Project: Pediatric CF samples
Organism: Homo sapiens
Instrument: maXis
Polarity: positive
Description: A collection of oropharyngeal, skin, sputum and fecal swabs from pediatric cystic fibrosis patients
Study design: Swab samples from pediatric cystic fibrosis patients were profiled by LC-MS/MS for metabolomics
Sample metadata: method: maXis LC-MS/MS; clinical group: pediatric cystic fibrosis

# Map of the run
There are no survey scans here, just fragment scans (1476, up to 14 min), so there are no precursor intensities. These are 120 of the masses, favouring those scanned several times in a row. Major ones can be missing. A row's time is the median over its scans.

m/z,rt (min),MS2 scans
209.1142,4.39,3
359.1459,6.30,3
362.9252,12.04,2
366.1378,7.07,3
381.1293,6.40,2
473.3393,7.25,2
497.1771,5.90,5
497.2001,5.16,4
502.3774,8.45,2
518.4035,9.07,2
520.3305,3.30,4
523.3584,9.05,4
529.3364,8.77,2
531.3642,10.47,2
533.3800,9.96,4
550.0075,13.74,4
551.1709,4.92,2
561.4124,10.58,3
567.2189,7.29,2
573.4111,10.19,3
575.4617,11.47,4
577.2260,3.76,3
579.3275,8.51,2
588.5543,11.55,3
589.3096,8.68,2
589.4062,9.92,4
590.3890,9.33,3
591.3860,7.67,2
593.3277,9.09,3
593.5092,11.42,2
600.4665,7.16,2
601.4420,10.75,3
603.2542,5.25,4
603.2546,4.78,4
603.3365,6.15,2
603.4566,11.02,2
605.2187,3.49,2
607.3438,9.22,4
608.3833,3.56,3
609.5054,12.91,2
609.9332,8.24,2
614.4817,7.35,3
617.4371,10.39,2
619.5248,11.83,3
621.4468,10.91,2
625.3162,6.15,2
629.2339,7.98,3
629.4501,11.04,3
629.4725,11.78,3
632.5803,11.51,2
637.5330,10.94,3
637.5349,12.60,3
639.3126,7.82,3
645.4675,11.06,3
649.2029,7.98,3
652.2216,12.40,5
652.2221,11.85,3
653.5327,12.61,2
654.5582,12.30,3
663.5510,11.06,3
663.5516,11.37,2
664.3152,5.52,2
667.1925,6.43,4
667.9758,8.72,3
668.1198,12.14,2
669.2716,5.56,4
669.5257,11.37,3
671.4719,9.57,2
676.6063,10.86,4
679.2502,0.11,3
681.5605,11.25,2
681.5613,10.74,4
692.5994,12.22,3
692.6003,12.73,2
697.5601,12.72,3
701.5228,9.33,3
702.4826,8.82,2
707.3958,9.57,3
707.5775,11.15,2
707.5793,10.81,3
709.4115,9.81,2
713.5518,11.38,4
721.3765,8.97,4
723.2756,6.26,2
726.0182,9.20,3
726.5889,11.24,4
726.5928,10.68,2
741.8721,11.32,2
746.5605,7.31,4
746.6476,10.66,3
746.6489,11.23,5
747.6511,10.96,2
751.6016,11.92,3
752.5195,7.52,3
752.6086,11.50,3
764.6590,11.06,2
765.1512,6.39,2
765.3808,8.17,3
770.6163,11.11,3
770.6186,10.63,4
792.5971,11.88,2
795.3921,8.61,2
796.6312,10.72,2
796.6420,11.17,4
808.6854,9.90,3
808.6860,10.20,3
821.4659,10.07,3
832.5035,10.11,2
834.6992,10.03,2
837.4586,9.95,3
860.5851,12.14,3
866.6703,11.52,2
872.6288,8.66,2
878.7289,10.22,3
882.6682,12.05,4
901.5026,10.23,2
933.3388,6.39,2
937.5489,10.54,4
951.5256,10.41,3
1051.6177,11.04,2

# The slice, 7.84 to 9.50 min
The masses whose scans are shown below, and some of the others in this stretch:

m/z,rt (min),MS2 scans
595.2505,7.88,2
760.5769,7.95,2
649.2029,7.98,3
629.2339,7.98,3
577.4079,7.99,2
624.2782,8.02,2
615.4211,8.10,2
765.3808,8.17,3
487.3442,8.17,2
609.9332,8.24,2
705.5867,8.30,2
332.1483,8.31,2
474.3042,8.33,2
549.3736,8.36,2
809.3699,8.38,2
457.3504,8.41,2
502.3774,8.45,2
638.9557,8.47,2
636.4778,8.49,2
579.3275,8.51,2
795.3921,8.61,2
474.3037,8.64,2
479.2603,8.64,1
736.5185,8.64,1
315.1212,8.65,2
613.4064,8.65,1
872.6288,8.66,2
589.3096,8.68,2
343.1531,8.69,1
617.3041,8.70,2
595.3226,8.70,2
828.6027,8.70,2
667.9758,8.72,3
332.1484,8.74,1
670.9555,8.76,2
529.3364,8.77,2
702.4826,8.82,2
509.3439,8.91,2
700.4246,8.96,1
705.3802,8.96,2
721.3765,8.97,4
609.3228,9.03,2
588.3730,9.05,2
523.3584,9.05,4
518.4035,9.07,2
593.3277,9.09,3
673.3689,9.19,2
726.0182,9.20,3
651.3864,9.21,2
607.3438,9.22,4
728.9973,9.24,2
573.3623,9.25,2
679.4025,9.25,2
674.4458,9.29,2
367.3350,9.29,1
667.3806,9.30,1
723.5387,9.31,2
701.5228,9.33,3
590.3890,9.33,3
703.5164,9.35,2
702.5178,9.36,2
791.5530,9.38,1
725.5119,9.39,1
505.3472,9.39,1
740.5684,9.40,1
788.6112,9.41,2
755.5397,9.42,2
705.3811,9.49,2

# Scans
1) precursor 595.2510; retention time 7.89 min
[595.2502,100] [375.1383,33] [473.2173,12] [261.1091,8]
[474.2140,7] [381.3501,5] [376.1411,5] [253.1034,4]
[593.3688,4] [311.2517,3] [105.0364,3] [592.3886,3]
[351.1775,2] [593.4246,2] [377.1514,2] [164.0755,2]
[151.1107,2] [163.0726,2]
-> Tentative composition C31H40NaO10+. This scan alone may not settle the call.

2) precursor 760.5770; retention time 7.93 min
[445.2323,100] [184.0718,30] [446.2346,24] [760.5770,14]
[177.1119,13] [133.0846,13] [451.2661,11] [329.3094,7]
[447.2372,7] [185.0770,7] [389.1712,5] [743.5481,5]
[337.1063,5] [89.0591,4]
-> Tentative composition C38H82NO13+.

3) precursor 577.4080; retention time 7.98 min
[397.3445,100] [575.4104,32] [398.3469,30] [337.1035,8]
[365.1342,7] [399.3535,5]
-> Tentative composition C34H57O7+. This scan alone may not settle the call. Confidence 0.70.
Assigned peaks:
- 397.3445 C28H45O+
Candidates for C34H56O7 [M+H]+, with the chance of each:
- 11% CC(C)C(C)CCC(C)C1CCC2C3CC=C4CC(OC5OC(CO)C(O)C(O)C5O)CCC4(C)C3C(=O)CC12C
- 7% CC1CCC2(CC3CC4C5CCC6CC(OC7OC(CO)C(O)C(O)C7O)CCC6(C)C5CCC4(C)C3C2C)OC1
- 82% none of these

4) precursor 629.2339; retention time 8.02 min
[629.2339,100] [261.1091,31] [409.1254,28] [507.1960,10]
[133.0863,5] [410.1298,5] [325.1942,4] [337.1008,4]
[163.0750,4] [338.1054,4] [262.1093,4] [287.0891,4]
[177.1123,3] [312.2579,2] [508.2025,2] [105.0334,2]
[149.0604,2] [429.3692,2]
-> Tentative composition C34H38NaO10+. Confidence 0.65.
Assigned peaks:
- 105.0334 C7H5O+
- 163.0750 C10H11O2+
- 261.1091 C13H18NaO4+
- 325.1942 C25H25+
- 507.1960 C27H32NaO8+
- 629.2339 C34H38NaO10+ (precursor)

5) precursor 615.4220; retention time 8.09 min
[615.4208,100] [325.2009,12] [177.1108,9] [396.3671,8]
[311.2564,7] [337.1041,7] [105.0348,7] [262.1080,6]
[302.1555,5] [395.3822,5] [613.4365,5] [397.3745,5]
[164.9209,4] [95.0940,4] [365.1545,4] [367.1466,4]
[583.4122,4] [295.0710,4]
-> Tentative composition C35H60NaO7+. This scan alone may not settle the call.

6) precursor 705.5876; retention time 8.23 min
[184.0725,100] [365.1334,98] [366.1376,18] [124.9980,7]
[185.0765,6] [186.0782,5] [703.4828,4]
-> sphingomyelin; SM 34:0;O2; C39H81N2O6P; [M+H]+.
Assigned peaks:
- 124.9980 C4HN2O3+
- 184.0725 C5H15NO4P+

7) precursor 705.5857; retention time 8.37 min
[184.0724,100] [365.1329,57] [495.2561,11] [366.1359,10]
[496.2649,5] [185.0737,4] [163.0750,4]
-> SM 34:0;O2, C39H81N2O6P, [M+H]+; sphingomyelin by its class-specific fragments.
Assigned peaks:
- 163.0750 C10H11O2+
- 184.0724 C5H15NO4P+

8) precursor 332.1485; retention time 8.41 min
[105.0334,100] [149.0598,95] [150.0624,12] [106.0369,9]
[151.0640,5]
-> C18H18O5, seen as [M+NH4]+; assigned to Diethylene glycol dibenzoate, O=C(OCCOCCOC(=O)c1ccccc1)c1ccccc1. Confidence 0.94. Class: Benzene and substituted derivatives.
Assigned peaks:
- 105.0334 C7H5O+ benzoyl
- 149.0598 C9H9O2+ (piece *CCOC(=O)c1ccccc1)
Candidates for C18H18O5 [M+NH4]+, with the chance of each:
- 94% Diethylene glycol dibenzoate, O=C(OCCOCCOC(=O)c1ccccc1)c1ccccc1
- 6% none of these

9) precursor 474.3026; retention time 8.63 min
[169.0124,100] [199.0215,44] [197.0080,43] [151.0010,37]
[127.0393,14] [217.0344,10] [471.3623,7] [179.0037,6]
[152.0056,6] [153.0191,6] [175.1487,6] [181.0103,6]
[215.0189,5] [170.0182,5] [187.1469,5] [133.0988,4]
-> Tentative composition C24H44NO8+. This scan alone may not settle the call. Confidence 0.87.
Assigned peaks:
- 127.0393 C6H7O3+
- 169.0124 C7H5O5+
- 187.1469 C14H19+
- 197.0080 C8H5O6+
- 215.0189 C8H7O7+
- 217.0344 C8H9O7+

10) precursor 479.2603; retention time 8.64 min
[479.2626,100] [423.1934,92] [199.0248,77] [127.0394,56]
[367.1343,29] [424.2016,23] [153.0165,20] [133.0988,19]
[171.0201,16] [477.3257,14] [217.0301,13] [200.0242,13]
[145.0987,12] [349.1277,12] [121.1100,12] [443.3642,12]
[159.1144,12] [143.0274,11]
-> Tentative composition C24H40NaO8+.

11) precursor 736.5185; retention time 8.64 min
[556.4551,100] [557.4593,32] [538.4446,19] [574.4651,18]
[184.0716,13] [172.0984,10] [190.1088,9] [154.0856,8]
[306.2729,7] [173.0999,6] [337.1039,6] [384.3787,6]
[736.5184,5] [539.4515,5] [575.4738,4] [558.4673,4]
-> C38H74NO12+; most likely C38H73NO12 as [M+H]+. No structure assigned. Confidence 0.78.
Assigned peaks:
- 154.0856 C8H12NO2+
- 538.4446 C32H60NO5+
- 556.4551 C32H62NO6+
- 574.4651 C32H64NO7+
- 736.5184 C38H74NO12+ (precursor)
Candidates for C38H73NO12 [M+H]+, with the chance of each:
- 13% CCCCCCCCCCCCCCCCCCCCCCC(O)C(=O)NC(COC1OC(CO)C(O)C(O)C1O)C(O)C(O)CCCC(=O)O (in silico)
- 87% none of these

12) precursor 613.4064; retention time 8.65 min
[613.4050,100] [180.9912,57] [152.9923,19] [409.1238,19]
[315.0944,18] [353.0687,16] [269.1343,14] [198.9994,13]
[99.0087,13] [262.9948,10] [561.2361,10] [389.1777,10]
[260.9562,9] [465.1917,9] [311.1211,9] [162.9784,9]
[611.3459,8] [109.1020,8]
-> Tentative composition C35H58NaO7+. This ion alone may not settle the call.

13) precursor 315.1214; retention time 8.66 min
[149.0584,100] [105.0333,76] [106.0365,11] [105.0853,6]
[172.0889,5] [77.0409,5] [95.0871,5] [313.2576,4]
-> [M+H]+ of C18H18O5; best candidate, uncertain: Diethylene glycol dibenzoate, O=C(OCCOCCOC(=O)c1ccccc1)c1ccccc1. Confidence 0.68. Class: Benzene and substituted derivatives. This scan alone may not settle the call.
Assigned peaks:
- 105.0333 C7H5O+
- 149.0584 C9H9O2+
Candidates for C18H18O5 [M+H]+, with the chance of each:
- 68% Diethylene glycol dibenzoate, O=C(OCCOCCOC(=O)c1ccccc1)c1ccccc1
- 32% none of these

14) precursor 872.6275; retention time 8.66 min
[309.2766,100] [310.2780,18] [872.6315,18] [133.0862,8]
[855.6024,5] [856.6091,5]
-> C44H90NO15+; most likely C44H86O15 as [M+NH4]+. No structure assigned. This scan alone may not settle the call. Confidence 0.75.
Assigned peaks:
- 133.0862 C6H13O3+
- 309.2766 C20H37O2+
- 855.6024 C44H87O15+ (NH3 lost)
- 872.6315 C44H90NO15+ (precursor)
Candidates for C44H86O15 [M+NH4]+, with the chance of each:
- 14% CCCCCCCCC=CCCCCCCCC(=O)OCCOCCOCCOCCOCCOCCOCCOCCOCCOCCOCCOCCOCCO (in silico)
- 86% none of these

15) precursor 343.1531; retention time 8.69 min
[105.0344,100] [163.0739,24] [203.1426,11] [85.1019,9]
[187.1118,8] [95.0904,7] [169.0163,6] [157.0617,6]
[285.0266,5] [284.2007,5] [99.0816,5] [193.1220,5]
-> [M+H]+ of C20H22O5; best candidate, uncertain: Di(propylene glycol) dibenzoate, CC(COCC(C)OC(=O)c1ccccc1)OC(=O)c1ccccc1.

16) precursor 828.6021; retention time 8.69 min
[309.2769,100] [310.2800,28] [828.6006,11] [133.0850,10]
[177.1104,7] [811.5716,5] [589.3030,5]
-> Tentatively CCCCCCCCC=CCCCCCCCC(=O)OCCOCCOCCOCCOCCOCCOCCOCCOCCOCCOCCOCCO or a related isomer (C42H82O14, [M+NH4]+). Confidence 0.55.
Assigned peaks:
- 133.0850 C6H13O3+
- 309.2769 C20H37O2+
- 811.5716 C42H83O14+ (NH3 lost)
- 828.6006 C42H86NO14+ (precursor)

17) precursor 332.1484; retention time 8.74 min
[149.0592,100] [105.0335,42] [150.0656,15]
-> C18H18O5, seen as [M+NH4]+; assigned to Diethylene glycol dibenzoate, O=C(OCCOCCOC(=O)c1ccccc1)c1ccccc1. Confidence 0.96. Class: Benzene and substituted derivatives.
Assigned peaks:
- 105.0335 C7H5O+ benzoyl
- 149.0592 C9H9O2+ (piece *CCOC(=O)c1ccccc1)
Candidates for C18H18O5 [M+NH4]+, with the chance of each:
- 96% Diethylene glycol dibenzoate, O=C(OCCOCCOC(=O)c1ccccc1)c1ccccc1
- 4% none of these

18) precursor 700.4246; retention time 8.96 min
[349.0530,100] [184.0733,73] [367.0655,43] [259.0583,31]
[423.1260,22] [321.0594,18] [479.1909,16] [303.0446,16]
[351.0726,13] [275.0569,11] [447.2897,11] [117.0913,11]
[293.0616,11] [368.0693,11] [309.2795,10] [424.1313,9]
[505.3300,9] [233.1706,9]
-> Low-mass fragments fit 117.0913 C6H13O2+. No formula scored well. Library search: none.

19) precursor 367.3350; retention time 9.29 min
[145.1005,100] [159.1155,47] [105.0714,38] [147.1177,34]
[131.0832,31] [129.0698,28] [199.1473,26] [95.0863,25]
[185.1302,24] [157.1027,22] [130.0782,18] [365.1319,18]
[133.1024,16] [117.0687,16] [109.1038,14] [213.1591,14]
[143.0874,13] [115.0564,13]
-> The ion is C27H43+.

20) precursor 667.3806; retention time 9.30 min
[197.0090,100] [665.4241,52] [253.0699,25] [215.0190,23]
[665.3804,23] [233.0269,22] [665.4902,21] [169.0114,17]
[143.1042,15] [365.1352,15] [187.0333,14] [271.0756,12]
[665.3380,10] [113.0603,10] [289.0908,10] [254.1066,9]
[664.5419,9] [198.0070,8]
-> Tentative composition C37H56NaO9+.

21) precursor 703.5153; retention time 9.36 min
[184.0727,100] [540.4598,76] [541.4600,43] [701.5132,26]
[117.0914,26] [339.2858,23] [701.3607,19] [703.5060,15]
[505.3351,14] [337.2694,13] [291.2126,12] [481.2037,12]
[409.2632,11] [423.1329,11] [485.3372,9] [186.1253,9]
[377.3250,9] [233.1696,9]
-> Low-mass fragments fit 117.0914 C6H13O2+. No formula scored well. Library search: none.

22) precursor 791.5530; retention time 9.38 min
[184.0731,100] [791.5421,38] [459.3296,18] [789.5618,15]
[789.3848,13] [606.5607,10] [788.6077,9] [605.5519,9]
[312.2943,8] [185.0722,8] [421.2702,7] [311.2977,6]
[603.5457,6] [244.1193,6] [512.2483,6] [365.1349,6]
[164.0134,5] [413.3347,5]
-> A weak lead: PS 35:2, C41H76NO10P, [M+NH4]+. Confidence 0.64.
Assigned peaks:
- 184.0731 C5H15NO4P+
- 413.3347 C23H45N2O4+
- 459.3296 C25H47O7+

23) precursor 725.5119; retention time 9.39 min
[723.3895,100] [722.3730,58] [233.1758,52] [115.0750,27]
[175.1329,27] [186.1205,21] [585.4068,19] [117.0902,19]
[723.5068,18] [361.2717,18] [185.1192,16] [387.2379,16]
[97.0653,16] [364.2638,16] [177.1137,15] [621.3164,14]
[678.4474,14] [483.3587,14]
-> Low-mass fragments fit 115.0750 C6H11O2+, 97.0653 C6H9O+. No formula scored well. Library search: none.

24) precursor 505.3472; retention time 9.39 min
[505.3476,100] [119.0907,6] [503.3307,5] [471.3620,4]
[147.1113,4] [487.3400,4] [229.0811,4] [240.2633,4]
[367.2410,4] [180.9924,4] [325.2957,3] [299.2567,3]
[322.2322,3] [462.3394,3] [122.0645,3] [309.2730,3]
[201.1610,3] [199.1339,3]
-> Tentative composition C28H50NaO6+. This scan alone may not settle the call.

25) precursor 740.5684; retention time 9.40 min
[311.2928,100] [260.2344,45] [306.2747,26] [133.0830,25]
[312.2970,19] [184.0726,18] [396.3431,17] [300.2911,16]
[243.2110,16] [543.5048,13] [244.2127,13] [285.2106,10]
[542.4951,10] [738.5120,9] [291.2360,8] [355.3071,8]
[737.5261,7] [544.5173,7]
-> Tentative composition C42H78NO9+. This scan alone may not settle the call. Confidence 0.76.
Assigned peaks:
- 243.2110 C18H27+
- 311.2928 C20H39O2+

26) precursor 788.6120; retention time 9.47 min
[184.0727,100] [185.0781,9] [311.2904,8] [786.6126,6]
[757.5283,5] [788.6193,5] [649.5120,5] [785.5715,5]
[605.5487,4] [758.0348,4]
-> phosphatidylcholine; PC 36:1; C44H86NO8P; [M+H]+.
Assigned peaks:
- 184.0727 C5H15NO4P+
- 605.5487 C39H73O4+
- 649.5120 C36H74O7P+

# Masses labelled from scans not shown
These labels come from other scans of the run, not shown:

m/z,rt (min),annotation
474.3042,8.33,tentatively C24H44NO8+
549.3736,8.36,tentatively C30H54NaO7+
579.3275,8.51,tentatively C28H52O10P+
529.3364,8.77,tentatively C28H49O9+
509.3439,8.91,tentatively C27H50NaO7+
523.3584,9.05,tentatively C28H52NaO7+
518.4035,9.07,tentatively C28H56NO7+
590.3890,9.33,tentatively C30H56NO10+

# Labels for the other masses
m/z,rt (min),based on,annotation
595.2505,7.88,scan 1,tentatively C31H40NaO10+
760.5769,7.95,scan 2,"tentatively C38H82NO13+, in a PEG-type series, so probably a contaminant"
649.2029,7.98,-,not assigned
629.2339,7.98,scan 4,tentatively C34H38NaO10+
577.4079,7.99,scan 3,tentatively C34H57O7+
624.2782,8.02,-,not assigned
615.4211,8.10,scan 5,tentatively C35H60NaO7+
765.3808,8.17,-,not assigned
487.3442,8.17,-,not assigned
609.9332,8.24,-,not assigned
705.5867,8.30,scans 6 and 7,"SM 34:0;O2, C39H81N2O6P [M+H]+"
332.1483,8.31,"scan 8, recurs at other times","Diethylene glycol dibenzoate, C18H18O5 [M+NH4]+, usually a lab contaminant (perhaps background, or a peak's tail)"
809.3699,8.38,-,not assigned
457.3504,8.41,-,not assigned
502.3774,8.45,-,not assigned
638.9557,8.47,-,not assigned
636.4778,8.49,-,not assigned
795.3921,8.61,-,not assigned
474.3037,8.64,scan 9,tentatively C24H44NO8+
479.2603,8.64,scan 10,tentatively C24H40NaO8+
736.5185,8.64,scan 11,probably C38H73NO12 [M+H]+
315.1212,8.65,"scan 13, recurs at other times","tentatively Diethylene glycol dibenzoate, C18H18O5 [M+H]+, usually a lab contaminant (perhaps background, or a peak's tail)"
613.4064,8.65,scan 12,tentatively C35H58NaO7+
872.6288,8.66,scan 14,probably C44H86O15 [M+NH4]+
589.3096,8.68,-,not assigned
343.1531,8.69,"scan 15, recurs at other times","tentatively Di(propylene glycol) dibenzoate, C20H22O5 [M+H]+, usually a lab contaminant (perhaps background, or a peak's tail)"
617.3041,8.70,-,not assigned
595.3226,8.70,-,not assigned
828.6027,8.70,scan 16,"tentatively CCCCCCCCC=CCCCCCCCC(=O)OCCOCCOCCOCCOCCOCCOCCOCCOCCOCCOCCOCCO or an isomer, C42H82O14 [M+NH4]+, usually a lab contaminant"
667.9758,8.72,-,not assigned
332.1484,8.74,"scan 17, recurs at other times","Diethylene glycol dibenzoate, C18H18O5 [M+NH4]+, usually a lab contaminant (perhaps background, or a peak's tail)"
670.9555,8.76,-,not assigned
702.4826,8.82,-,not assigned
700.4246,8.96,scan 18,not assigned
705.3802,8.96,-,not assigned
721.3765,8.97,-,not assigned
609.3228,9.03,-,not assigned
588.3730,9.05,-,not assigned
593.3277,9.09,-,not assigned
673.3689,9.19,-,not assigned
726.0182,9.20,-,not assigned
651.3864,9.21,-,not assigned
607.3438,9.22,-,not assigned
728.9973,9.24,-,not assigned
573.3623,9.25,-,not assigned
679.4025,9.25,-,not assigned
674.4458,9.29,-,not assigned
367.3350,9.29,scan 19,probably C27H43+
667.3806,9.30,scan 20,tentatively C37H56NaO9+
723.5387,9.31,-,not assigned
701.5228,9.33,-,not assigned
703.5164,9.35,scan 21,not assigned
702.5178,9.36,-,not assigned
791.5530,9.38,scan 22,"tentatively PS 35:2, C41H76NO10P [M+NH4]+"
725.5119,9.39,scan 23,not assigned
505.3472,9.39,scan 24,tentatively C28H50NaO6+
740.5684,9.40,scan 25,tentatively C42H78NO9+
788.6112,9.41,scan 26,"PC 36:1, C44H86NO8P [M+H]+"
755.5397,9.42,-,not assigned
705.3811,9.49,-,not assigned